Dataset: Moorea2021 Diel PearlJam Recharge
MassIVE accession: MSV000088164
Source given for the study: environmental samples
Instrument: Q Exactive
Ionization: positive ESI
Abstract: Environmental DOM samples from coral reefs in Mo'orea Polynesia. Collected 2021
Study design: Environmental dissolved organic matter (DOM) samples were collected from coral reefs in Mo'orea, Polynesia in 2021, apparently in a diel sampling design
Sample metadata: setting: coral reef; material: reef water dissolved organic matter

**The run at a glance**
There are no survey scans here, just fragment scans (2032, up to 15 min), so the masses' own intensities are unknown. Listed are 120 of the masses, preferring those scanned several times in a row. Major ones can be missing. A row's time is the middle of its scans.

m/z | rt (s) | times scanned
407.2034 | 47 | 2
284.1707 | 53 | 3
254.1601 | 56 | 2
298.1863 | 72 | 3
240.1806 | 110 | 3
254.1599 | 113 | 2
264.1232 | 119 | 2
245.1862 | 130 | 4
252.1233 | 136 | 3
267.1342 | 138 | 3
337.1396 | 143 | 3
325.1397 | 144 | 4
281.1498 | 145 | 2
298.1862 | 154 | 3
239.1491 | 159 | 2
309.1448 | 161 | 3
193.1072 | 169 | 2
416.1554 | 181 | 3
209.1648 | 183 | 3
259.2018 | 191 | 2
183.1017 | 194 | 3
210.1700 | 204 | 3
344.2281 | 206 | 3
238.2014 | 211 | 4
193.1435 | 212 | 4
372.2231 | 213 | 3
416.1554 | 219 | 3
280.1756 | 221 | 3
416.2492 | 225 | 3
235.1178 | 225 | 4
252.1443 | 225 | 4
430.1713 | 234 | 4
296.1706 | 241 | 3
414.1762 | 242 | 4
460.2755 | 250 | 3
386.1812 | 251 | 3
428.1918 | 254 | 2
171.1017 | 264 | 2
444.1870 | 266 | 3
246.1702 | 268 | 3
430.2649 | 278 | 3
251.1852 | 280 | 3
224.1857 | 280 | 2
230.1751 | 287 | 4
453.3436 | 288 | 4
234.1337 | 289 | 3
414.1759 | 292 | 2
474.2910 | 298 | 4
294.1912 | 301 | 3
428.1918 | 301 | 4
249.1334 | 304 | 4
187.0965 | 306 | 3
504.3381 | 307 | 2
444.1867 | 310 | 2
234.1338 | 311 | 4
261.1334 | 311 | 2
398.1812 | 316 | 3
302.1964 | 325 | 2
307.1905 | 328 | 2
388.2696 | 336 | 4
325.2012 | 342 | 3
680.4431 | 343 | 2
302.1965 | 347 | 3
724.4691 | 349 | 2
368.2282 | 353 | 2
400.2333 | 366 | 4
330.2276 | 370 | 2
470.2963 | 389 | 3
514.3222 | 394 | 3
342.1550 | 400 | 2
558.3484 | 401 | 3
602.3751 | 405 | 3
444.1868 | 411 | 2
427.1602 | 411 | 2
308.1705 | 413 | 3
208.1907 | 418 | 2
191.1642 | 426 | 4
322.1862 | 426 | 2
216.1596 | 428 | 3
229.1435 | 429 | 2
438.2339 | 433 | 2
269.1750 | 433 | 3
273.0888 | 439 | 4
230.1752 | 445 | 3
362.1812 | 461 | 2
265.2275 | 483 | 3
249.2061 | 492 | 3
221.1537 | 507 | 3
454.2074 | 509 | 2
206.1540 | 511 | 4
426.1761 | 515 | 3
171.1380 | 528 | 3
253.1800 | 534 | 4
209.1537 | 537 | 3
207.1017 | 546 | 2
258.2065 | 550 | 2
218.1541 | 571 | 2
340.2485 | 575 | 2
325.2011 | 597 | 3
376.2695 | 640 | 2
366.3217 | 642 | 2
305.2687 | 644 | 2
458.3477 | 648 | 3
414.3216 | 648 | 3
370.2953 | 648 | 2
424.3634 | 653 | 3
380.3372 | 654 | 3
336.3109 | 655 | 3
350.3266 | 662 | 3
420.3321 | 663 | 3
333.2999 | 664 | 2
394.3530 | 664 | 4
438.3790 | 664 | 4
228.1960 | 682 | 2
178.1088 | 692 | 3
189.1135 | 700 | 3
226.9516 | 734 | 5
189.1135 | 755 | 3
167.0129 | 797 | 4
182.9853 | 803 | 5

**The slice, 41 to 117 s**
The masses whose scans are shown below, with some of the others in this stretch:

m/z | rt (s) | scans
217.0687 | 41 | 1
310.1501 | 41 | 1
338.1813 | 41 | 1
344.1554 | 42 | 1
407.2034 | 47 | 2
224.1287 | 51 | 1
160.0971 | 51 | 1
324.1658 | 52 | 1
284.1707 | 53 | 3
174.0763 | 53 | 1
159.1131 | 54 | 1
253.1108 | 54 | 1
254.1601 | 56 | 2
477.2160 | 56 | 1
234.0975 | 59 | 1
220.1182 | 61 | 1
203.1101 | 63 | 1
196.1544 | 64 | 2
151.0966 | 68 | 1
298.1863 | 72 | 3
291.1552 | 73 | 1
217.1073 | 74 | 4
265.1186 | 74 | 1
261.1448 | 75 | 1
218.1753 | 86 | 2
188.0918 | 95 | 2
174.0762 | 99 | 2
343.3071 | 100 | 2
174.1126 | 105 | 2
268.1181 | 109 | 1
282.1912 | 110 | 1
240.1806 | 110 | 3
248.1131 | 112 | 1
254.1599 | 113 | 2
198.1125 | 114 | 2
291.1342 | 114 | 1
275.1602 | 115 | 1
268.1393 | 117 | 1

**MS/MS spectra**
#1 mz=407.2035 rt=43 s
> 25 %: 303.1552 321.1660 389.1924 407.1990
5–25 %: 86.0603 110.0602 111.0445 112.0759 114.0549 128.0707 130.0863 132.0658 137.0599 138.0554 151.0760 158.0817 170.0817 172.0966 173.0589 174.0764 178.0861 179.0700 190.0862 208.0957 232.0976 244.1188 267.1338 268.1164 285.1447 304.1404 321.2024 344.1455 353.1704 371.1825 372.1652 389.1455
Precursor loses H2O to 389.1924, 2 H2O to 371.1825. Fragments with one fitting formula: 174.0764 C7H12NO4+, 172.0966 C8H14NO3+, 170.0817 C8H12NO3+, 158.0817 C7H12NO3+, 138.0554 C7H8NO2+, 137.0599 C8H9O2+, 132.0658 C5H10NO3+, 130.0863 C6H12NO2+, 128.0707 C6H10NO2+, 114.0549 C5H8NO2+, 112.0759 C6H10NO+, 111.0445 C6H7O2+, 110.0602 C6H8NO+, 86.0603 C4H8NO+. Tentative formulas, best first: C17H31N2O9+, score 0.34.

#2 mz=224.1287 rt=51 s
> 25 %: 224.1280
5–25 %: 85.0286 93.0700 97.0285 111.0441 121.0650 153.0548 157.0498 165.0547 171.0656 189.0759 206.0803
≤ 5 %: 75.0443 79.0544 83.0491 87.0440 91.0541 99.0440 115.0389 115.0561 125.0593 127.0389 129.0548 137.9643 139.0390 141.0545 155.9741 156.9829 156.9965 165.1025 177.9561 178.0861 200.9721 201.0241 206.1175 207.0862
Ion formula C12H18NO3+; adduct and structure open.
Fragment ions:
  224.1280: C12H18NO3+ precursor
  206.1175: C12H16NO2+ (H2O lost)
  178.0861: C10H12NO2+ (C2H6O lost)
  165.0547: C9H9O3+ (C3H9N lost)
  153.0548: C8H9O3+ (C4H9N lost)
  141.0545: C7H9O3+ (C5H9N lost)
  139.0390: C7H7O3+ (C5H11N lost)
  129.0548: C6H9O3+ (C6H9N lost)
  127.0389: C6H7O3+ (C6H11N lost)
  125.0593: C7H9O2+ (C5H9NO lost)
  121.0650: C8H9O+
  115.0389: C5H7O3+
  111.0441: C6H7O2+
  99.0440: C5H7O2+
  97.0285: C5H5O2+
  93.0700: C7H9+
  91.0541: C7H7+
  87.0440: C4H7O2+
  85.0286: C4H5O2+
  83.0491: C5H7O+
  79.0544: C6H7+
  75.0443: C3H7O2+

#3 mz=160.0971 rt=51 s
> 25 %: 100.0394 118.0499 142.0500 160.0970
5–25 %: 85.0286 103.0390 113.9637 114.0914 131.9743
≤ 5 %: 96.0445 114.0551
Ion formula C7H14NO3+; adduct and structure open.
Fragment ions:
  160.0970: C7H14NO3+ precursor
  118.0499: C4H8NO3+ (C3H6 lost)
  114.0914: C6H12NO+ (CH2O2 lost)
  114.0551: C5H8NO2+ (C2H6O lost)
  103.0390: C4H7O3+ (C3H7N lost)
  100.0394: C4H6NO2+ (C3H8O lost)
  96.0445: C5H6NO+
  85.0286: C4H5O2+ (C3H9NO lost)

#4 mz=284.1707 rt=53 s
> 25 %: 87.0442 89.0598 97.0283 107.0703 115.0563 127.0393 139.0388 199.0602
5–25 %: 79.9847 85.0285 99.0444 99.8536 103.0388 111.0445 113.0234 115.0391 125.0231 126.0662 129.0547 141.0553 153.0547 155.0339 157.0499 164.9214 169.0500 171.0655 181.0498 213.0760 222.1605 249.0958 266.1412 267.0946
Best ion formula, uncertain: C11H26NO7+. This ion alone may not settle the call.
Fragment ions:
  171.0655: C8H11O4+
  155.0339: C7H7O4+
  153.0547: C8H9O3+
  141.0553: C7H9O3+
  139.0388: C7H7O3+
  129.0547: C6H9O3+
  127.0393: C6H7O3+
  125.0231: C6H5O3+
  115.0391: C5H7O3+
  113.0234: C5H5O3+
  111.0445: C6H7O2+
  107.0703: C4H11O3+
  103.0388: C4H7O3+
  99.0444: C5H7O2+
  97.0283: C5H5O2+
  89.0598: C4H9O2+
  87.0442: C4H7O2+
  85.0285: C4H5O2+

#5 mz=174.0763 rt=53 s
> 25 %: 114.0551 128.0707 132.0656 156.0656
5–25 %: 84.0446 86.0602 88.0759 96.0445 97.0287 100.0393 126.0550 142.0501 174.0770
Ion C7H12NO4+, likely [M+H]+ of C7H11NO4; structure open.
Fragment ions:
  174.0770: C7H12NO4+ precursor
  156.0656: C7H10NO3+ (H2O lost)
  142.0501: C6H8NO3+ (CH4O lost)
  132.0656: C5H10NO3+ (C2H2O lost)
  128.0707: C6H10NO2+ (CH2O2 lost)
  126.0550: C6H8NO2+ (CH4O2 lost)
  114.0551: C5H8NO2+ (C2H4O2 lost)
  100.0393: C4H6NO2+ (C3H6O2 lost)
  97.0287: C5H5O2+ (C2H7NO2 lost)
  96.0445: C5H6NO+ (C2H6O3 lost)
  88.0759: C4H10NO+ (C3H2O3 lost)
  86.0602: C4H8NO+ (C3H4O3 lost)
  84.0446: C4H6NO+ (C3H6O3 lost)

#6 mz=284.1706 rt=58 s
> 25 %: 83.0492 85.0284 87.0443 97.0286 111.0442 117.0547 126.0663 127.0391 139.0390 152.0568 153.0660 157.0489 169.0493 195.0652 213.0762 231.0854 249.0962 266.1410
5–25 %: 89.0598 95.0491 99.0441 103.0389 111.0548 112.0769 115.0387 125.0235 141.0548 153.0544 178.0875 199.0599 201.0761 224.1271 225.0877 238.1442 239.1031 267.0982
Best ion formula, uncertain: C11H26NO7+. This ion alone may not settle the call.
Fragment ions:
  153.0544: C8H9O3+
  141.0548: C7H9O3+
  139.0390: C7H7O3+
  127.0391: C6H7O3+
  125.0235: C6H5O3+
  117.0547: C5H9O3+
  115.0387: C5H7O3+
  111.0442: C6H7O2+
  103.0389: C4H7O3+
  99.0441: C5H7O2+
  97.0286: C5H5O2+
  95.0491: C6H7O+
  89.0598: C4H9O2+
  87.0443: C4H7O2+
  85.0284: C4H5O2+
  83.0492: C5H7O+

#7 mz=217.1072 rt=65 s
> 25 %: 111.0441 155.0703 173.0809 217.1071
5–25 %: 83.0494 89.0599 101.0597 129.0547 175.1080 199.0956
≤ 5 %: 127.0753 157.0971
Tentatively Lactone G (AA-DEG), O=C1CCCCC(=O)OCCOCCO1 or a related isomer (C10H16O5, [M+H]+).
Ranked candidates for C10H16O5 [M+H]+:
  0.42 Lactone G (AA-DEG), O=C1CCCCC(=O)OCCOCCO1
  0.58 not listed
Fragment ions:
  217.1071: C10H17O5+ precursor
  173.0809: C8H13O4+ (C2H4O lost)
  155.0703: C8H11O3+ (C2H6O2 lost)
  129.0547: C6H9O3+ (C4H8O2 lost)
  127.0753: C7H11O2+ (C3H6O3 lost)
  111.0441: C6H7O2+
  101.0597: C5H9O2+
  89.0599: C4H9O2+
  83.0494: C5H7O+

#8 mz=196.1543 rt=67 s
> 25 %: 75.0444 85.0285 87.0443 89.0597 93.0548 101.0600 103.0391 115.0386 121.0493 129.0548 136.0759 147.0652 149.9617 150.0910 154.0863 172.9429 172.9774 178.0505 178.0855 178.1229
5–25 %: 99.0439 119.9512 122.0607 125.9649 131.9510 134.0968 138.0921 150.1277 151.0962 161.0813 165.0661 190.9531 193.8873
Best ion formula, uncertain: C8H22NO4+. This scan alone may not settle the call.

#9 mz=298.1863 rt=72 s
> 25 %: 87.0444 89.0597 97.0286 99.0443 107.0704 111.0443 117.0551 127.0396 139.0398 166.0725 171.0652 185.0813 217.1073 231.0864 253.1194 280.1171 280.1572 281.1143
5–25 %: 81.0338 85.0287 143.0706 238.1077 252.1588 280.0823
Best ion formula, uncertain: C12H28NO7+. The call may need more than this one scan.
Fragment ions:
  217.1073: C10H17O5+
  185.0813: C9H13O4+
  143.0706: C7H11O3+
  139.0398: C7H7O3+
  127.0396: C6H7O3+
  117.0551: C5H9O3+
  111.0443: C6H7O2+
  107.0704: C4H11O3+
  99.0443: C5H7O2+
  97.0286: C5H5O2+
  89.0597: C4H9O2+
  87.0444: C4H7O2+
  85.0287: C4H5O2+
  81.0338: C5H5O+

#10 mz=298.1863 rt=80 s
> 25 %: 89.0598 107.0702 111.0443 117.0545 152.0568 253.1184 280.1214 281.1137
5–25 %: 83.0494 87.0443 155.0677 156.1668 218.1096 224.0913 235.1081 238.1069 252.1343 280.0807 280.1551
Fragments with one fitting formula: 107.0702 C4H11O3+, 89.0598 C4H9O2+, 87.0443 C4H7O2+, 83.0494 C5H7O+.

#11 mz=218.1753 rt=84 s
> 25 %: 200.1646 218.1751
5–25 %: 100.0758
Ion C11H24NO3+, likely [M+H]+ of C11H23NO3; structure open.
Fragment ions:
  218.1751: C11H24NO3+ precursor
  200.1646: C11H22NO2+ (H2O lost)
  100.0758: C5H10NO+

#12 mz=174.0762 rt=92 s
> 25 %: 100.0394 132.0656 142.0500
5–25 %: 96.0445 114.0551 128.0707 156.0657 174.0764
Ion C7H12NO4+, likely [M+H]+ of C7H11NO4; structure open.
Fragment ions:
  174.0764: C7H12NO4+ precursor
  156.0657: C7H10NO3+ (H2O lost)
  142.0500: C6H8NO3+ (CH4O lost)
  132.0656: C5H10NO3+ (C2H2O lost)
  128.0707: C6H10NO2+ (CH2O2 lost)
  114.0551: C5H8NO2+ (C2H4O2 lost)
  100.0394: C4H6NO2+ (C3H6O2 lost)
  96.0445: C5H6NO+ (C2H6O3 lost)

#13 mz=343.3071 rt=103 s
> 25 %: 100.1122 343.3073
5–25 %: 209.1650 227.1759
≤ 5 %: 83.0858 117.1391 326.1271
Tentatively N,N'-bis(6-aminohexyl)hexanediamide, NCCCCCCNC(=O)CCCCC(=O)NCCCCCCN (C18H38N4O2, [M+H]+).
Ranked candidates for C18H38N4O2 [M+H]+:
  0.58 N,N'-bis(6-aminohexyl)hexanediamide, NCCCCCCNC(=O)CCCCC(=O)NCCCCCCN
  0.42 not listed
Fragment ions:
  343.3073: C18H39N4O2+ precursor
  227.1759: C12H23N2O2+
  117.1391: C6H17N2+
  100.1122: C6H14N+
  83.0858: C6H11+

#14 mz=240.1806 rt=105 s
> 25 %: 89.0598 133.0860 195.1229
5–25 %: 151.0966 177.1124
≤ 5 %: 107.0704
Likely 3,6,9,12-Tetraoxatetradecan-1-ol, CCOCCOCCOCCOCCO (C10H22O5, [M+NH4]+). Likely class: Organooxygen compounds.
Ranked candidates for C10H22O5 [M+NH4]+:
  0.73 3,6,9,12-Tetraoxatetradecan-1-ol, CCOCCOCCOCCOCCO
  0.27 not listed
Fragment ions:
  195.1229: C8H19O5+ (C2H7N lost)
  177.1124: C8H17O4+
  151.0966: C6H15O4+ from *OCCOCCOCCO
  107.0704: C4H11O3+ from *OCCOCCO
  89.0598: C4H9O2+

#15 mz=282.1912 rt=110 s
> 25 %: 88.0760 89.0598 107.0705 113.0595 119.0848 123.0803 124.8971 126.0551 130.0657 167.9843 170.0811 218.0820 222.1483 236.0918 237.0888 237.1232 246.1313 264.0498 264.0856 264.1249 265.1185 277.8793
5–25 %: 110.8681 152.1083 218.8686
Best ion formula, uncertain: C12H28NO6+. This ion alone may not settle the call.

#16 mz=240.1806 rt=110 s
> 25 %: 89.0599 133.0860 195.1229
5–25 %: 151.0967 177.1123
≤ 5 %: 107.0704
Likely 3,6,9,12-Tetraoxatetradecan-1-ol, CCOCCOCCOCCOCCO (C10H22O5, [M+NH4]+). Likely class: Organooxygen compounds.
Ranked candidates for C10H22O5 [M+NH4]+:
  0.73 3,6,9,12-Tetraoxatetradecan-1-ol, CCOCCOCCOCCOCCO
  0.27 not listed
Fragment ions:
  195.1229: C8H19O5+ (C2H7N lost)
  177.1123: C8H17O4+
  151.0967: C6H15O4+ from *OCCOCCOCCO
  107.0704: C4H11O3+ from *OCCOCCO
  89.0599: C4H9O2+

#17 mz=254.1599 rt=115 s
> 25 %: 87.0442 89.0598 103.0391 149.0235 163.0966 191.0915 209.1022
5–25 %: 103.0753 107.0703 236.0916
Best ion formula, uncertain: C10H24NO6+.
Fragment ions:
  209.1022: C8H17O6+ (C2H7N lost)
  191.0915: C8H15O5+
  163.0966: C7H15O4+ (C3H9NO2 lost)
  107.0703: C4H11O3+
  103.0753: C5H11O2+
  103.0391: C4H7O3+
  89.0598: C4H9O2+
  87.0442: C4H7O2+

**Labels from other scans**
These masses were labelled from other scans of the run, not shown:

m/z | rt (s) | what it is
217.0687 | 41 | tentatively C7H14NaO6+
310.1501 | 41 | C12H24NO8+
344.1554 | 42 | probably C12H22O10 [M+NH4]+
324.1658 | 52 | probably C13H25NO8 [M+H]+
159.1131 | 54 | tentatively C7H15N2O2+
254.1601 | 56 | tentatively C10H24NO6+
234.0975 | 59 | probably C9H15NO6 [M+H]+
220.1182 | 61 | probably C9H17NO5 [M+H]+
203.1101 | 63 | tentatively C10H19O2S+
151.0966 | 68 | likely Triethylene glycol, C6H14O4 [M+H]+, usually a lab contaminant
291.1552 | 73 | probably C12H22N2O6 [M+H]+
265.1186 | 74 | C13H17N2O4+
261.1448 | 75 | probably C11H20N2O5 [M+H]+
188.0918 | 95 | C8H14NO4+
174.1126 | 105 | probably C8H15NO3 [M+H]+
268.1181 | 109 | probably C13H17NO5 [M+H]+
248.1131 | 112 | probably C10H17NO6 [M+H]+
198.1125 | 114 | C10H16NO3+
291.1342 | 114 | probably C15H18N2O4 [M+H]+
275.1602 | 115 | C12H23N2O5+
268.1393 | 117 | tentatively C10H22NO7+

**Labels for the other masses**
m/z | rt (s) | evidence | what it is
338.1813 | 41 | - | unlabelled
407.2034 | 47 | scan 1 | unlabelled
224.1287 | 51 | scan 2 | C12H18NO3+
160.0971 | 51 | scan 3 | C7H14NO3+
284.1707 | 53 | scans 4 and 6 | tentatively C11H26NO7+
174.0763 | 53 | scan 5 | probably C7H11NO4 [M+H]+
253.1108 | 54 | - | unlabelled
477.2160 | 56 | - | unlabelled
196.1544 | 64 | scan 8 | tentatively C8H22NO4+
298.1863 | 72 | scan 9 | tentatively C12H28NO7+
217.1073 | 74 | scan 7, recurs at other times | tentatively Lactone G (AA-DEG) or an isomer, C10H16O5 [M+H]+, usually a lab contaminant (perhaps background, or a peak's tail)
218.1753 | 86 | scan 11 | probably C11H23NO3 [M+H]+
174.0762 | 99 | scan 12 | probably C7H11NO4 [M+H]+
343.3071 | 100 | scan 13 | tentatively N,N'-bis(6-aminohexyl)hexanediamide, C18H38N4O2 [M+H]+, usually a lab contaminant
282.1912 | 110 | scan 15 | tentatively C12H28NO6+
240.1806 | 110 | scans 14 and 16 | likely 3,6,9,12-Tetraoxatetradecan-1-ol, C10H22O5 [M+NH4]+, usually a lab contaminant
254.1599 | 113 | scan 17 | tentatively C10H24NO6+